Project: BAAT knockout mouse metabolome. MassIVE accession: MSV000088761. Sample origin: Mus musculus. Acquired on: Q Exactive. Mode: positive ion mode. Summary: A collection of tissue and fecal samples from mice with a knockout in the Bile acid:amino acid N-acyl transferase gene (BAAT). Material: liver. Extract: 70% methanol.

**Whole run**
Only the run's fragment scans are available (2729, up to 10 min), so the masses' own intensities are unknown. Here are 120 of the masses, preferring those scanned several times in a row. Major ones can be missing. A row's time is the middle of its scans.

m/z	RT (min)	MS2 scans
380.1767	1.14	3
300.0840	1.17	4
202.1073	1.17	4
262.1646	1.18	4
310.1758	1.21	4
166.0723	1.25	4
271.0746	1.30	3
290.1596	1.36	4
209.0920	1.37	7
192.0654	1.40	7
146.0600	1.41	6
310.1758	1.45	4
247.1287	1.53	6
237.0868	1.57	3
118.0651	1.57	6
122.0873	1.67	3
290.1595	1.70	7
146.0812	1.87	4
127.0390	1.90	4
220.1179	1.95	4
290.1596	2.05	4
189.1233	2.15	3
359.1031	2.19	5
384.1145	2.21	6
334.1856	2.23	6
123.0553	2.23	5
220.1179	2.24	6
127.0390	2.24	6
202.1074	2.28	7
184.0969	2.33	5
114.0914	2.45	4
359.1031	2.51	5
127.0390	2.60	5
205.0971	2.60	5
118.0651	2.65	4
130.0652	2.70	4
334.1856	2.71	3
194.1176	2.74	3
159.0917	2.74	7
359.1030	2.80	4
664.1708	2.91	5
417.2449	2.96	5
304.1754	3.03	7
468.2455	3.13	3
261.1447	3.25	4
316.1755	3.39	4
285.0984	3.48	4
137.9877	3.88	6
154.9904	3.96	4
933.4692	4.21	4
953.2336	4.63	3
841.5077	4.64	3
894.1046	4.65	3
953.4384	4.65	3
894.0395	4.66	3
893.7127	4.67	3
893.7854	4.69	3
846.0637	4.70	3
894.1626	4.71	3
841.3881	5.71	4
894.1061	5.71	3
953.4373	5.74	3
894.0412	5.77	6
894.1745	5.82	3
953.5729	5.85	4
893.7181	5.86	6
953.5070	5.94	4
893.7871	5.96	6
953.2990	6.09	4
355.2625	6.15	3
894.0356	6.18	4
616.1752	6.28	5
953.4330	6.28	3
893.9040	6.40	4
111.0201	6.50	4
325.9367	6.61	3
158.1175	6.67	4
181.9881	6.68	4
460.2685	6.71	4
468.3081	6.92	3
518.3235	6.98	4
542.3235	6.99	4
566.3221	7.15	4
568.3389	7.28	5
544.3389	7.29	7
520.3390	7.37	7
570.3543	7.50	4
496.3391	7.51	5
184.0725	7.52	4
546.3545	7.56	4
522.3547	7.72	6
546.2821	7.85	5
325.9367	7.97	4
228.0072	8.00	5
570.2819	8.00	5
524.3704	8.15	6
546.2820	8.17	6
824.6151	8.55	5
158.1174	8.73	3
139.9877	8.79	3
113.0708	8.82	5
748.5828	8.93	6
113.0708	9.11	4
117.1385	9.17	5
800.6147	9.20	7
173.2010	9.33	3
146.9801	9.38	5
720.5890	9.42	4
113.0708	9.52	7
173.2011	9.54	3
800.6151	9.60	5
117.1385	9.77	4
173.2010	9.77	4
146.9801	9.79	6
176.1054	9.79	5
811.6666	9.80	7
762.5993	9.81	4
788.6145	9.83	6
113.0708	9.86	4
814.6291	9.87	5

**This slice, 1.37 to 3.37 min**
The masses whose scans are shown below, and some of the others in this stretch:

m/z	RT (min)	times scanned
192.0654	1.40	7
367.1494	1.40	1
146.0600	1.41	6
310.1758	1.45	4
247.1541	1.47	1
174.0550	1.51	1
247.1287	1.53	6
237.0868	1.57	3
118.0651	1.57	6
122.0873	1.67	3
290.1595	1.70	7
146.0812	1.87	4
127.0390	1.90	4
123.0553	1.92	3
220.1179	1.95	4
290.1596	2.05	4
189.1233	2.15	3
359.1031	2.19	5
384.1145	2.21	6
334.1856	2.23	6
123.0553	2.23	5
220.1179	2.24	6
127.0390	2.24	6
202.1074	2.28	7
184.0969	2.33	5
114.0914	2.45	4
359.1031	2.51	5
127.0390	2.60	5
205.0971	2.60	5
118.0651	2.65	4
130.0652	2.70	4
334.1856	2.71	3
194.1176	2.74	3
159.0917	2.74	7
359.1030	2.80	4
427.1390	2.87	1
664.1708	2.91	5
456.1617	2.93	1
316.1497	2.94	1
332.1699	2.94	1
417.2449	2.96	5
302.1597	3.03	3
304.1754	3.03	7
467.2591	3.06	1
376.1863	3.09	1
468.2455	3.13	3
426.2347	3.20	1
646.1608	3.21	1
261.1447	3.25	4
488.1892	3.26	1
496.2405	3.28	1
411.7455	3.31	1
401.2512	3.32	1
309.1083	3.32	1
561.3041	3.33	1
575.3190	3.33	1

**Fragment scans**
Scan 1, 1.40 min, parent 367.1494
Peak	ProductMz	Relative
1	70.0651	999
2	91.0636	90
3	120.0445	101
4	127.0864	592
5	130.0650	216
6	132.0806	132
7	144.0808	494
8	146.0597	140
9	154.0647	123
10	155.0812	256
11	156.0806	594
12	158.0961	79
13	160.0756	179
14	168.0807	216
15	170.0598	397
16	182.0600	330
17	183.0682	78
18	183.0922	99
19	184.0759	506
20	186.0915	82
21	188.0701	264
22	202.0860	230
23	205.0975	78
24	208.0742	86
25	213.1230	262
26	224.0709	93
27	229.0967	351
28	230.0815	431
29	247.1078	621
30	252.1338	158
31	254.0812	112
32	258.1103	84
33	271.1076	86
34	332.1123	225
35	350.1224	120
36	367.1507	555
Possibly a dimer of the ion at 184.0759. Neutral losses: NH3 to 350.1224, H2O + NH3 to 332.1123. Candidate ion formulas, none certain: C17H23N2O7+ 0.92. If right, neutral C17H22N2O7, [M+H]+. Under C17H23N2O7+: assigned ions: 350.1224 C17H20NO7+, 332.1123 C17H18NO6+, 271.1076 C15H15N2O3+, 254.0812 C15H12NO3+, 247.1078 C13H15N2O3+, 230.0815 C13H12NO3+, 229.0967 C13H13N2O2+, 224.0709 C14H10NO2+, 213.1230 C10H17N2O3+, 205.0975 C11H13N2O2+, 202.0860 C12H12NO2+, 188.0701 C11H10NO2+, 186.0915 C12H12NO+, 184.0759 C12H10NO+, 183.0922 C12H11N2+, 182.0600 C12H8NO+, 170.0598 C11H8NO+, 168.0807 C12H10N+, 160.0756 C10H10NO+, 158.0961 C11H12N+, 156.0806 C11H10N+, 155.0812 C7H11N2O2+, 154.0647 C11H8N+, 146.0597 C9H8NO+, 144.0808 C10H10N+, 132.0806 C9H10N+, 130.0650 C9H8N+, 127.0864 C6H11N2O+, 120.0445 C7H6NO+, 70.0651 C4H8N+. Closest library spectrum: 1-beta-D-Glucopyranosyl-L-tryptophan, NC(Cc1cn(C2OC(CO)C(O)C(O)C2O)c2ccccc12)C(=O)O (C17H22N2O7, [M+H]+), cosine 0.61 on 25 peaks; too weak to name it.

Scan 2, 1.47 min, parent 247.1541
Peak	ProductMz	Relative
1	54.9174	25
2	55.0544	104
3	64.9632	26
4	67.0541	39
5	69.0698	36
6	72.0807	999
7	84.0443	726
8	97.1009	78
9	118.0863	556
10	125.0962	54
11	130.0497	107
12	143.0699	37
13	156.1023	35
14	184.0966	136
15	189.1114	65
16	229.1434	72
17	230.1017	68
Best ion formula, uncertain: C12H23O5+. Another ion of the same compound would help confirm this. Much of the strong signal is not assigned to this ion.

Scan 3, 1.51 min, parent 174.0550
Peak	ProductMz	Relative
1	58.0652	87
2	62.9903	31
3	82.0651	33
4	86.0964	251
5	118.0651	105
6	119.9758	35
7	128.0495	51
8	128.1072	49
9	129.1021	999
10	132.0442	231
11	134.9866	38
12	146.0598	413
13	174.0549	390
Best ion formula, uncertain: C10H8NO2+. Another ion of the same compound would help confirm this. Much of the strong signal is not assigned to this ion.

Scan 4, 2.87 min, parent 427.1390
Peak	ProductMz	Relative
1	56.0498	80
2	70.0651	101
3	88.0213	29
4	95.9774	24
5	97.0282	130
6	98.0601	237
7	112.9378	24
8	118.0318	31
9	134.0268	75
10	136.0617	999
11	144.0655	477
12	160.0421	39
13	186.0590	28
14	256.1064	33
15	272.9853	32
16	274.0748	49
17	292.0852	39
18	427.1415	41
Likely formula C16H22N6O6S ([M+H]+, ion C16H23N6O6S+). Estimated probability 0.97. Likely class: 5'-deoxyribonucleosides.
Fragment ions:
- 56.0498 C3H6N+
- 70.0651 C4H8N+
- 97.0282 C5H5O2+
- 98.0601 C5H8NO+
- 134.0268 C4H8NO2S+
- 136.0617 C5H6N5+
- 144.0655 C6H10NO3+
- 427.1415 precursor
Structure candidates for C16H22N6O6S [M+H]+, most likely first:
- CC(=O)NC(CCSCC1OC(n2cnc3c(N)ncnc32)C(O)C1O)C(=O)O (in silico) (0.21)
- not listed (0.79)

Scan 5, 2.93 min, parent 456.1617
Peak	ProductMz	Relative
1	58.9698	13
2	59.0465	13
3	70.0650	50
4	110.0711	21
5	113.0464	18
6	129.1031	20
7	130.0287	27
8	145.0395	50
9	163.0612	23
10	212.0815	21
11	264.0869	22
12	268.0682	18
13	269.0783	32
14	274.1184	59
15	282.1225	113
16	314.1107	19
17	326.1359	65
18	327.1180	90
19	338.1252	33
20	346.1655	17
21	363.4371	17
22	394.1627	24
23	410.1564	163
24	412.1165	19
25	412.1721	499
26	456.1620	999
Ion formula C20H22N7O6+; adduct and structure open. Estimated probability 0.93. Likely class: Pteridines and derivatives.
Fragment ions:
- 70.0650 C4H8N+
- 110.0711 C5H8N3+
- 145.0395 C8H5N2O+
- 163.0612 C7H7N4O+
- 212.0815 C12H10N3O+
- 269.0783 C12H9N6O2+
- 274.1184 C14H16N3O3+
- 282.1225 C16H16N3O2+
- 326.1359 C15H16N7O2+
- 327.1180 C12H17N5O6+•
- 338.1252 C17H16N5O3+
- 394.1627 C19H20N7O3+ (loss of CH2O3)
- 410.1564 C19H20N7O4+ (loss of CH2O2)
- 412.1721 C19H22N7O4+ (loss of CO2)
- 456.1620 precursor

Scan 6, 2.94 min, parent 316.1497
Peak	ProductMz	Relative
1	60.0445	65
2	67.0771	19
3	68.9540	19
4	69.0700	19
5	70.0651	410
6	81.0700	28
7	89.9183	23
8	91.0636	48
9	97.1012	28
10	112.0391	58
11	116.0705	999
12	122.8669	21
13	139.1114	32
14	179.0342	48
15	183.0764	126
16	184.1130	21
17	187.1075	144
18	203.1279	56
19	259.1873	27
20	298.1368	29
Likely formula C13H21N3O6 ([M+H]+, ion C13H22N3O6+). Estimated probability 0.97. Likely class: Polypeptides.
Fragment ions:
- 60.0445 C2H6NO+
- 70.0651 C4H8N+
- 112.0391 C5H6NO2+
- 116.0705 C5H10NO2+
- 183.0764 C8H11N2O3+
- 187.1075 C8H15N2O3+
- 203.1279 C10H19O4+
Structure candidates for C13H21N3O6 [M+H]+, most likely first:
- CC(=O)NC(CO)C(=O)NC(C)C(=O)N1CCCC1C(=O)O (in silico) (0.22)
- not listed (0.78)

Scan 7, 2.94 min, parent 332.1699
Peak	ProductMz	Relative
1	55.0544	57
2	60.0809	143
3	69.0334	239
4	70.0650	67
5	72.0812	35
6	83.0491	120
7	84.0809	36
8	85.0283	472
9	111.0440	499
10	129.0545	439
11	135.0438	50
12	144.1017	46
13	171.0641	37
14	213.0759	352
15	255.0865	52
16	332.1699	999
Ion formula C15H26NO7+; adduct and structure open. Estimated probability 1.00. Likely class: Fatty Acyls.
Fragment ions:
- 55.0544 C4H7+
- 60.0809 C3H10N+
- 69.0334 C4H5O+
- 70.0650 C4H8N+
- 72.0812 C4H10N+
- 83.0491 C5H7O+
- 84.0809 C5H10N+
- 85.0283 C4H5O2+
- 111.0440 C6H7O2+
- 129.0545 C6H9O3+
- 135.0438 C8H7O2+
- 144.1017 C7H14NO2+
- 171.0641 C8H11O4+
- 213.0759 C10H13O5+
- 255.0865 C12H15O6+
- 332.1699 precursor

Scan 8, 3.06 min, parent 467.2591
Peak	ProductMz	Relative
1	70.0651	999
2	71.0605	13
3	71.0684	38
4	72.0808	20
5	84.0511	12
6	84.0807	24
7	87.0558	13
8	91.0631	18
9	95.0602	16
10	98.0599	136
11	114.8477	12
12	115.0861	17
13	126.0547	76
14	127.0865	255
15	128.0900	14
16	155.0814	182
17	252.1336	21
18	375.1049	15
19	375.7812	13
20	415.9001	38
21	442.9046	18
Candidate ion formulas, none certain: C20H39N2O10+ 0.56; C21H35N6O6+ 0.31. Under C20H39N2O10+: assigned ions: 155.0814 C7H11N2O2+, 127.0865 C6H11N2O+, 126.0547 C6H8NO2+, 98.0599 C5H8NO+, 70.0651 C4H8N+. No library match.

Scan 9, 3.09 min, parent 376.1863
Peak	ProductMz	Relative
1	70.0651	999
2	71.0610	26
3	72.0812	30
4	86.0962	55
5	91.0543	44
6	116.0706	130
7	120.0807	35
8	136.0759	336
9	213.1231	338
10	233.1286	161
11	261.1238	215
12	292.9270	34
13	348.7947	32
Likely Tyr-Pro-Pro, NC(Cc1ccc(O)cc1)C(=O)N1CCCC1C(=O)N1CCCC1C(=O)O or a close isomer (C19H25N3O5, [M+H]+). Estimated probability 0.74. Likely class: Polypeptides.
Fragment ions:
- 70.0651 C4H8N+
- 86.0962 C5H12N+
- 91.0543 C7H7+
- 116.0706 C5H10NO2+
- 136.0759 C8H10NO+
- 213.1231 C10H17N2O3+
- 233.1286 C13H17N2O2+
- 261.1238 C14H17N2O3+

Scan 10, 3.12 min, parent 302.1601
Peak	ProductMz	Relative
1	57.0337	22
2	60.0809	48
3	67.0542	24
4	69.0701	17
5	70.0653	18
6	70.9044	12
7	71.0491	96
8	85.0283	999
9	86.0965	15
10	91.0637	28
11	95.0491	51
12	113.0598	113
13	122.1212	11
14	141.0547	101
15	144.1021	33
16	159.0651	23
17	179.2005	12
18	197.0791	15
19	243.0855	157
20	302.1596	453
Fragments are those of a acylcarnitine. Mass fits CAR 7:2;O2, C14H23NO6, as [M+H]+.
Fragment ions:
- 60.0809 C3H10N+
- 71.0491 C4H7O+
- 85.0283 C4H5O2+
- 95.0491 C6H7O+
- 113.0598 C6H9O2+
- 141.0547 C7H9O3+
- 243.0855 C11H15O6+ (loss of C3H9N)
- 302.1596 precursor

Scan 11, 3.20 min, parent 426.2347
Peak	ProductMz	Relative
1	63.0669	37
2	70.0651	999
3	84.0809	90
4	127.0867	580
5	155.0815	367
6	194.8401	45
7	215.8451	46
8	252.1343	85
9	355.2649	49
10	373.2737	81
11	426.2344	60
Likely formula C19H31N5O6 ([M+H]+, ion C19H32N5O6+). Estimated probability 0.95. Likely class: Polypeptides.
Fragment ions:
- 70.0651 C4H8N+
- 84.0809 C5H10N+
- 127.0867 C6H11N2O+
- 155.0815 C7H11N2O2+
- 252.1343 C12H18N3O3+
- 426.2344 precursor
Structure candidates for C19H31N5O6 [M+H]+, most likely first:
- CC(C)C(NC(=O)C1CCCN1C(=O)C1CCCN1C(=O)CN)C(=O)NCC(=O)O (in silico) (0.17)
- CC(C)C(NC(=O)C1CCCN1C(=O)CNC(=O)C1CCCN1C(=O)CN)C(=O)O (in silico) (0.07)
- not listed (0.76)

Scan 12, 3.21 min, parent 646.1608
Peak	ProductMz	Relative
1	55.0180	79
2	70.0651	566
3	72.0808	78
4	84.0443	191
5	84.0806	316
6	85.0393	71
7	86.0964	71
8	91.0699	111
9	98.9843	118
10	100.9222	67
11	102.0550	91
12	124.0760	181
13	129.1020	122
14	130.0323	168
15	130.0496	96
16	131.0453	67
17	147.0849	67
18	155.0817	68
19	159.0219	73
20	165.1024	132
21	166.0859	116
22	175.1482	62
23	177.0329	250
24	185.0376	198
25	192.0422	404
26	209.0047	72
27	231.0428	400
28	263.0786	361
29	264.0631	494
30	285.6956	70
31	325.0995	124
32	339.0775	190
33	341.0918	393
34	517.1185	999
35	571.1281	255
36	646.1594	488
Neutral losses: C2H5NO2 to 571.1281, C5H7NO3 to 517.1185. Fragments with one fitting formula: 165.1024 C9H13N2O+, 155.0817 C7H11N2O2+, 130.0496 C5H8NO3+, 124.0760 C7H10NO+, 102.0550 C4H8NO2+, 86.0964 C5H12N+, 85.0393 C3H5N2O+, 84.0806 C5H10N+, 84.0443 C4H6NO+, 72.0808 C4H10N+, 70.0651 C4H8N+, 55.0180 C3H3O+. Formula: undetermined. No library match.

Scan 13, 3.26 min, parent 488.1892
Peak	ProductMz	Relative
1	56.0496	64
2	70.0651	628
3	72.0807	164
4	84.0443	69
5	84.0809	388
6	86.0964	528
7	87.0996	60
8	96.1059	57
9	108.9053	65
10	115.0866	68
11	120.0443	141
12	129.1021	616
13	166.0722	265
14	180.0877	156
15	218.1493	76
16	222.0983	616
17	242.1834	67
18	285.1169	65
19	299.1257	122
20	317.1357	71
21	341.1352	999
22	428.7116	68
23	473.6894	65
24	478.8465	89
Likely formula C21H25N7O7 ([M+H]+, ion C21H26N7O7+). Estimated probability 0.93.
Fragment ions:
- 56.0496 C3H6N+
- 70.0651 C4H8N+
- 72.0807 C4H10N+
- 84.0443 C4H6NO+
- 84.0809 C5H10N+
- 86.0964 C5H12N+
- 115.0866 C5H11N2O+
- 120.0443 C7H6NO+
- 166.0722 C6H8N5O+
- 180.0877 C7H10N5O+
- 218.1493 C9H20N3O3+
- 222.0983 C9H12N5O2+
- 299.1257 C14H15N6O2+
- 317.1357 C14H17N6O3+
Structure candidates for C21H25N7O7 [M+H]+, most likely first:
- CC(=O)N1c2c(nc(N)[nH]c2=O)NCC1CNc1ccc(C(=O)NC(CCC(=O)O)C(=O)O)cc1 (0.45)
- Nc1nc2c(c(=O)[nH]1)N(C=O)C(CCNc1ccc(C(=O)NC(CCC(=O)O)C(=O)O)cc1)CN2 (0.08)
- CC(=O)Nc1nc2c(c(=O)[nH]1)NC(CNc1ccc(C(=O)NC(CCC(=O)O)C(=O)O)cc1)CN2 (in silico) (0.05)
- not listed (0.42)

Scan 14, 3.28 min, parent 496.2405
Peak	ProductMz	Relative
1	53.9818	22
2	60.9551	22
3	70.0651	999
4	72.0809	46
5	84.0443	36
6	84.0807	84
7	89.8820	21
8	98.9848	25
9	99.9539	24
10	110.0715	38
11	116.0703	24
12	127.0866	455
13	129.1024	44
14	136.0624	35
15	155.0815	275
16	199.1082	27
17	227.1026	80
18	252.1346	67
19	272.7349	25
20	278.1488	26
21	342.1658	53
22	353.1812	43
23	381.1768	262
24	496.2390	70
Likely formula C22H33N5O8 ([M+H]+, ion C22H34N5O8+). Estimated probability 0.97. Likely class: Polypeptides.
Fragment ions:
- 70.0651 C4H8N+
- 72.0809 C4H10N+
- 84.0807 C5H10N+
- 127.0866 C6H11N2O+
- 155.0815 C7H11N2O2+
- 227.1026 C10H15N2O4+
- 252.1346 C12H18N3O3+
- 342.1658 C15H24N3O6+
- 353.1812 C16H25N4O5+
- 381.1768 C17H25N4O6+
- 496.2390 precursor
Structure candidates for C22H33N5O8 [M+H]+, most likely first:
- NCC(=O)N1CCCC1C(=O)N1CCCC1C(=O)NC(CCC(=O)O)C(=O)N1CCCC1C(=O)O (in silico) (0.20)
- not listed (0.80)

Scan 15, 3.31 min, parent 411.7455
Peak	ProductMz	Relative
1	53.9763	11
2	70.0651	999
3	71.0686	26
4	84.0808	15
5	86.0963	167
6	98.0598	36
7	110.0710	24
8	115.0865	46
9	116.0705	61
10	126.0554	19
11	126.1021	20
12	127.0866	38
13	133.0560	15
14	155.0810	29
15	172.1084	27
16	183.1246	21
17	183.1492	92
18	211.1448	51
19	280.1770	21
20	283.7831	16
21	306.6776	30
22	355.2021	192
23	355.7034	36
Fragments with one fitting formula: 116.0705 C5H10NO2+, 86.0963 C5H12N+, 70.0651 C4H8N+. Formula: undetermined. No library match.

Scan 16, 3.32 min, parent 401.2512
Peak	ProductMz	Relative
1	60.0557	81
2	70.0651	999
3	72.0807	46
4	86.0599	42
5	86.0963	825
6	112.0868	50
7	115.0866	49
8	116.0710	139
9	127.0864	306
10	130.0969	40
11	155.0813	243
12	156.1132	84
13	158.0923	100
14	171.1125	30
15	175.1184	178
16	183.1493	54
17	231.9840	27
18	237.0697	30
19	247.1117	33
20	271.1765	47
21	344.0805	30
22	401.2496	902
Best ion formula, uncertain: C17H33N6O5+. Estimated probability 0.57.
Fragment ions:
- 70.0651 C4H8N+
- 72.0807 C4H10N+
- 86.0599 C4H8NO+
- 86.0963 C5H12N+
- 112.0868 C5H10N3+
- 115.0866 C5H11N2O+
- 116.0710 C5H10NO2+
- 127.0864 C6H11N2O+
- 155.0813 C7H11N2O2+
- 156.1132 C7H14N3O+
- 158.0923 C6H12N3O2+
- 175.1184 C6H15N4O2+
- 183.1493 C10H19N2O+
- 271.1765 C12H23N4O3+
- 401.2496 precursor

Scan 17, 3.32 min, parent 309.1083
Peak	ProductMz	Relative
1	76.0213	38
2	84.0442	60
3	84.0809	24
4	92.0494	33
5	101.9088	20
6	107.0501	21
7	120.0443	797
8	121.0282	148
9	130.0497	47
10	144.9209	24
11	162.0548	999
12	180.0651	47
Likely 2-[(4-acetamidobenzoyl)amino]pentanedioic acid, CC(=O)Nc1ccc(C(=O)NC(CCC(=O)O)C(=O)O)cc1 (C14H16N2O6, [M+H]+). Estimated probability 0.75.
Fragment ions:
- 84.0442 C4H6NO+
- 120.0443 C7H6NO+
- 121.0282 C7H5O2+
- 130.0497 C5H8NO3+
- 162.0548 C9H8NO2+
- 180.0651 C9H10NO3+
Structure candidates for C14H16N2O6 [M+H]+, most likely first:
- 2-[(4-acetamidobenzoyl)amino]pentanedioic acid, CC(=O)Nc1ccc(C(=O)NC(CCC(=O)O)C(=O)O)cc1 (0.75)
- not listed (0.25)

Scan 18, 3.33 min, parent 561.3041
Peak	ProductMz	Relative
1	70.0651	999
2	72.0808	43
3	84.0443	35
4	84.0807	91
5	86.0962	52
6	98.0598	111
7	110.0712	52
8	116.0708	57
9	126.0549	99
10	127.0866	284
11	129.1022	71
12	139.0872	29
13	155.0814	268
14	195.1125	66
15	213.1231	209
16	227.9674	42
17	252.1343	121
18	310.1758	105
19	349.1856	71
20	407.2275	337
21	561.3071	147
Likely formula C27H40N6O7 ([M+H]+, ion C27H41N6O7+). Estimated probability 0.98. Likely class: Polypeptides.
Fragment ions:
- 70.0651 C4H8N+
- 72.0808 C4H10N+
- 84.0807 C5H10N+
- 86.0962 C5H12N+
- 98.0598 C5H8NO+
- 110.0712 C5H8N3+
- 116.0708 C5H10NO2+
- 126.0549 C6H8NO2+
- 127.0866 C6H11N2O+
- 155.0814 C7H11N2O2+
- 195.1125 C10H15N2O2+
- 213.1231 C10H17N2O3+
- 252.1343 C12H18N3O3+
- 310.1758 C15H24N3O4+
- 349.1856 C17H25N4O4+
- 407.2275 C20H31N4O5+
- 561.3071 precursor
Structure candidates for C27H40N6O7 [M+H]+, most likely first:
- NCC(=O)N1CCCC1C(=O)N1CCCC1C(=O)N1CCCC1C(=O)N1CCCC1C(=O)N1CCCC1C(=O)O (0.47)
- O=C(NCC(=O)N1CCCC1C(=O)N1CCCC1C(=O)N1CCCC1C(=O)N1CCCC1C(=O)O)C1CCCN1 (in silico) (0.03)
- not listed (0.50)

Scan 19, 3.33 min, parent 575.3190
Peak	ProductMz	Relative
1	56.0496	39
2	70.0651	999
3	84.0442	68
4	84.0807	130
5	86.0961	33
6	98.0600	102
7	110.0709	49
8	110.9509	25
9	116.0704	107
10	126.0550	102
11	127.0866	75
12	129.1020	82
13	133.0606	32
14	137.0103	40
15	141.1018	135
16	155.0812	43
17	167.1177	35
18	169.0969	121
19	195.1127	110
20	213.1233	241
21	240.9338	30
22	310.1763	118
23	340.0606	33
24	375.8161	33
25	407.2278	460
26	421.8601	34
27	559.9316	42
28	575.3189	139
Tentatively CC(NC(=O)C1CCCN1)C(=O)N1CCCC1C(=O)N1CCCC1C(=O)N1CCCC1C(=O)N1CCCC1C(=O)O or a related isomer (C28H42N6O7, [M+H]+). Estimated probability 0.52. Likely class: Polypeptides.
Fragment ions:
- 70.0651 C4H8N+
- 84.0442 C4H6NO+
- 84.0807 C5H10N+
- 98.0600 C5H8NO+
- 110.0709 C5H8N3+
- 116.0704 C5H10NO2+
- 126.0550 C6H8NO2+
- 127.0866 C6H11N2O+
- 141.1018 C7H13N2O+
- 155.0812 C7H11N2O2+
- 169.0969 C8H13N2O2+
- 195.1127 C10H15N2O2+
- 213.1233 C10H17N2O3+
- 310.1763 C15H24N3O4+
- 407.2278 C20H31N4O5+
- 575.3189 precursor

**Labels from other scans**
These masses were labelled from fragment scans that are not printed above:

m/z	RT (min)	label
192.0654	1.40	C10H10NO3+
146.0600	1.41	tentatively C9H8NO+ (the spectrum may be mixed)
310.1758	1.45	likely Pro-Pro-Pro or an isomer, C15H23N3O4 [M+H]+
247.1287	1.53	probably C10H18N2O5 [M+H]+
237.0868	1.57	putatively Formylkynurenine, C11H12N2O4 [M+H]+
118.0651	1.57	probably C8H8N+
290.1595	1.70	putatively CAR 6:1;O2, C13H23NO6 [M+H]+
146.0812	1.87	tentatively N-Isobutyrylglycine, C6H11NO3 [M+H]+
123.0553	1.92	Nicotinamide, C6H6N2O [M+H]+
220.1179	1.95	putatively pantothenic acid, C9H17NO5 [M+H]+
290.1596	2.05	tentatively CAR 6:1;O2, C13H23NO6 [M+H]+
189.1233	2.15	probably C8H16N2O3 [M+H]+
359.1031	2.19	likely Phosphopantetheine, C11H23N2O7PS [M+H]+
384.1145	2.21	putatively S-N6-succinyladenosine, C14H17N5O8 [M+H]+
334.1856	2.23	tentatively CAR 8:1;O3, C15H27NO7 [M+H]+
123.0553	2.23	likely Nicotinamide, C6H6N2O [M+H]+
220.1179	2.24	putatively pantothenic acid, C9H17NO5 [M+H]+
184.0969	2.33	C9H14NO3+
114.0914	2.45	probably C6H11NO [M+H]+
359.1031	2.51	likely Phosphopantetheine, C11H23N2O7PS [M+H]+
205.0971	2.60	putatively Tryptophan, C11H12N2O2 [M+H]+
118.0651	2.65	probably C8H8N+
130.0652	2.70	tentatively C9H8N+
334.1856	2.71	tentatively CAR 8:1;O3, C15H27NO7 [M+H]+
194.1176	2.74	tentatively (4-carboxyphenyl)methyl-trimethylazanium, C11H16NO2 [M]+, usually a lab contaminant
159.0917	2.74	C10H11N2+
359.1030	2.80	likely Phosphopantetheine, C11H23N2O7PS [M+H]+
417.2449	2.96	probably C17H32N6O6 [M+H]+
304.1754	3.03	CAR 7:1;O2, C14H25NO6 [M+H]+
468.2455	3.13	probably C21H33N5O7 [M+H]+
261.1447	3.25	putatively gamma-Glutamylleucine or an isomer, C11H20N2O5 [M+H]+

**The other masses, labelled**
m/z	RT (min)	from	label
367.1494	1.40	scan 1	unknown
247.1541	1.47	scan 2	tentatively C12H23O5+ (the spectrum may be mixed)
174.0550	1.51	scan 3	tentatively C10H8NO2+ (the spectrum may be mixed)
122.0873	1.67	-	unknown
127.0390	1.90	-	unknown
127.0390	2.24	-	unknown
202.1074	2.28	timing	probably [M+H-H2O]+ of the molecule that gives 220.1179 (putatively pantothenic acid)
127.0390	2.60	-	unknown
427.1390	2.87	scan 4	probably C16H22N6O6S [M+H]+
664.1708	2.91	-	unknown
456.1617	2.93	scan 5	C20H22N7O6+
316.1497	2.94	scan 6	probably C13H21N3O6 [M+H]+
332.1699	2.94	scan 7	C15H26NO7+
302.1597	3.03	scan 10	CAR 7:2;O2, C14H23NO6 [M+H]+
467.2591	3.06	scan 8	unknown
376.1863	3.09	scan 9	likely Tyr-Pro-Pro or an isomer, C19H25N3O5 [M+H]+
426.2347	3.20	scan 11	probably C19H31N5O6 [M+H]+
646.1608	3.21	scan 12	unknown
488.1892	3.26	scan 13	probably C21H25N7O7 [M+H]+
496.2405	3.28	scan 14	probably C22H33N5O8 [M+H]+
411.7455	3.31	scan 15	unknown
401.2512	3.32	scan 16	tentatively C17H33N6O5+
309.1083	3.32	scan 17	likely 2-[(4-acetamidobenzoyl)amino]pentanedioic acid, C14H16N2O6 [M+H]+
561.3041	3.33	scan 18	probably C27H40N6O7 [M+H]+
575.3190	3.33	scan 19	tentatively CC(NC(=O)C1CCCN1)C(=O)N1CCCC1C(=O)N1CCCC1C(=O)N1CCCC1C(=O)N1CCCC1C(=O)O or an isomer, C28H42N6O7 [M+H]+

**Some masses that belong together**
- At 2.24 min, 2 masses probably come from one molecule, putatively pantothenic acid (C9H17NO5): 220.1179 [M+H]+ and 202.1074 [M+H-H2O]+.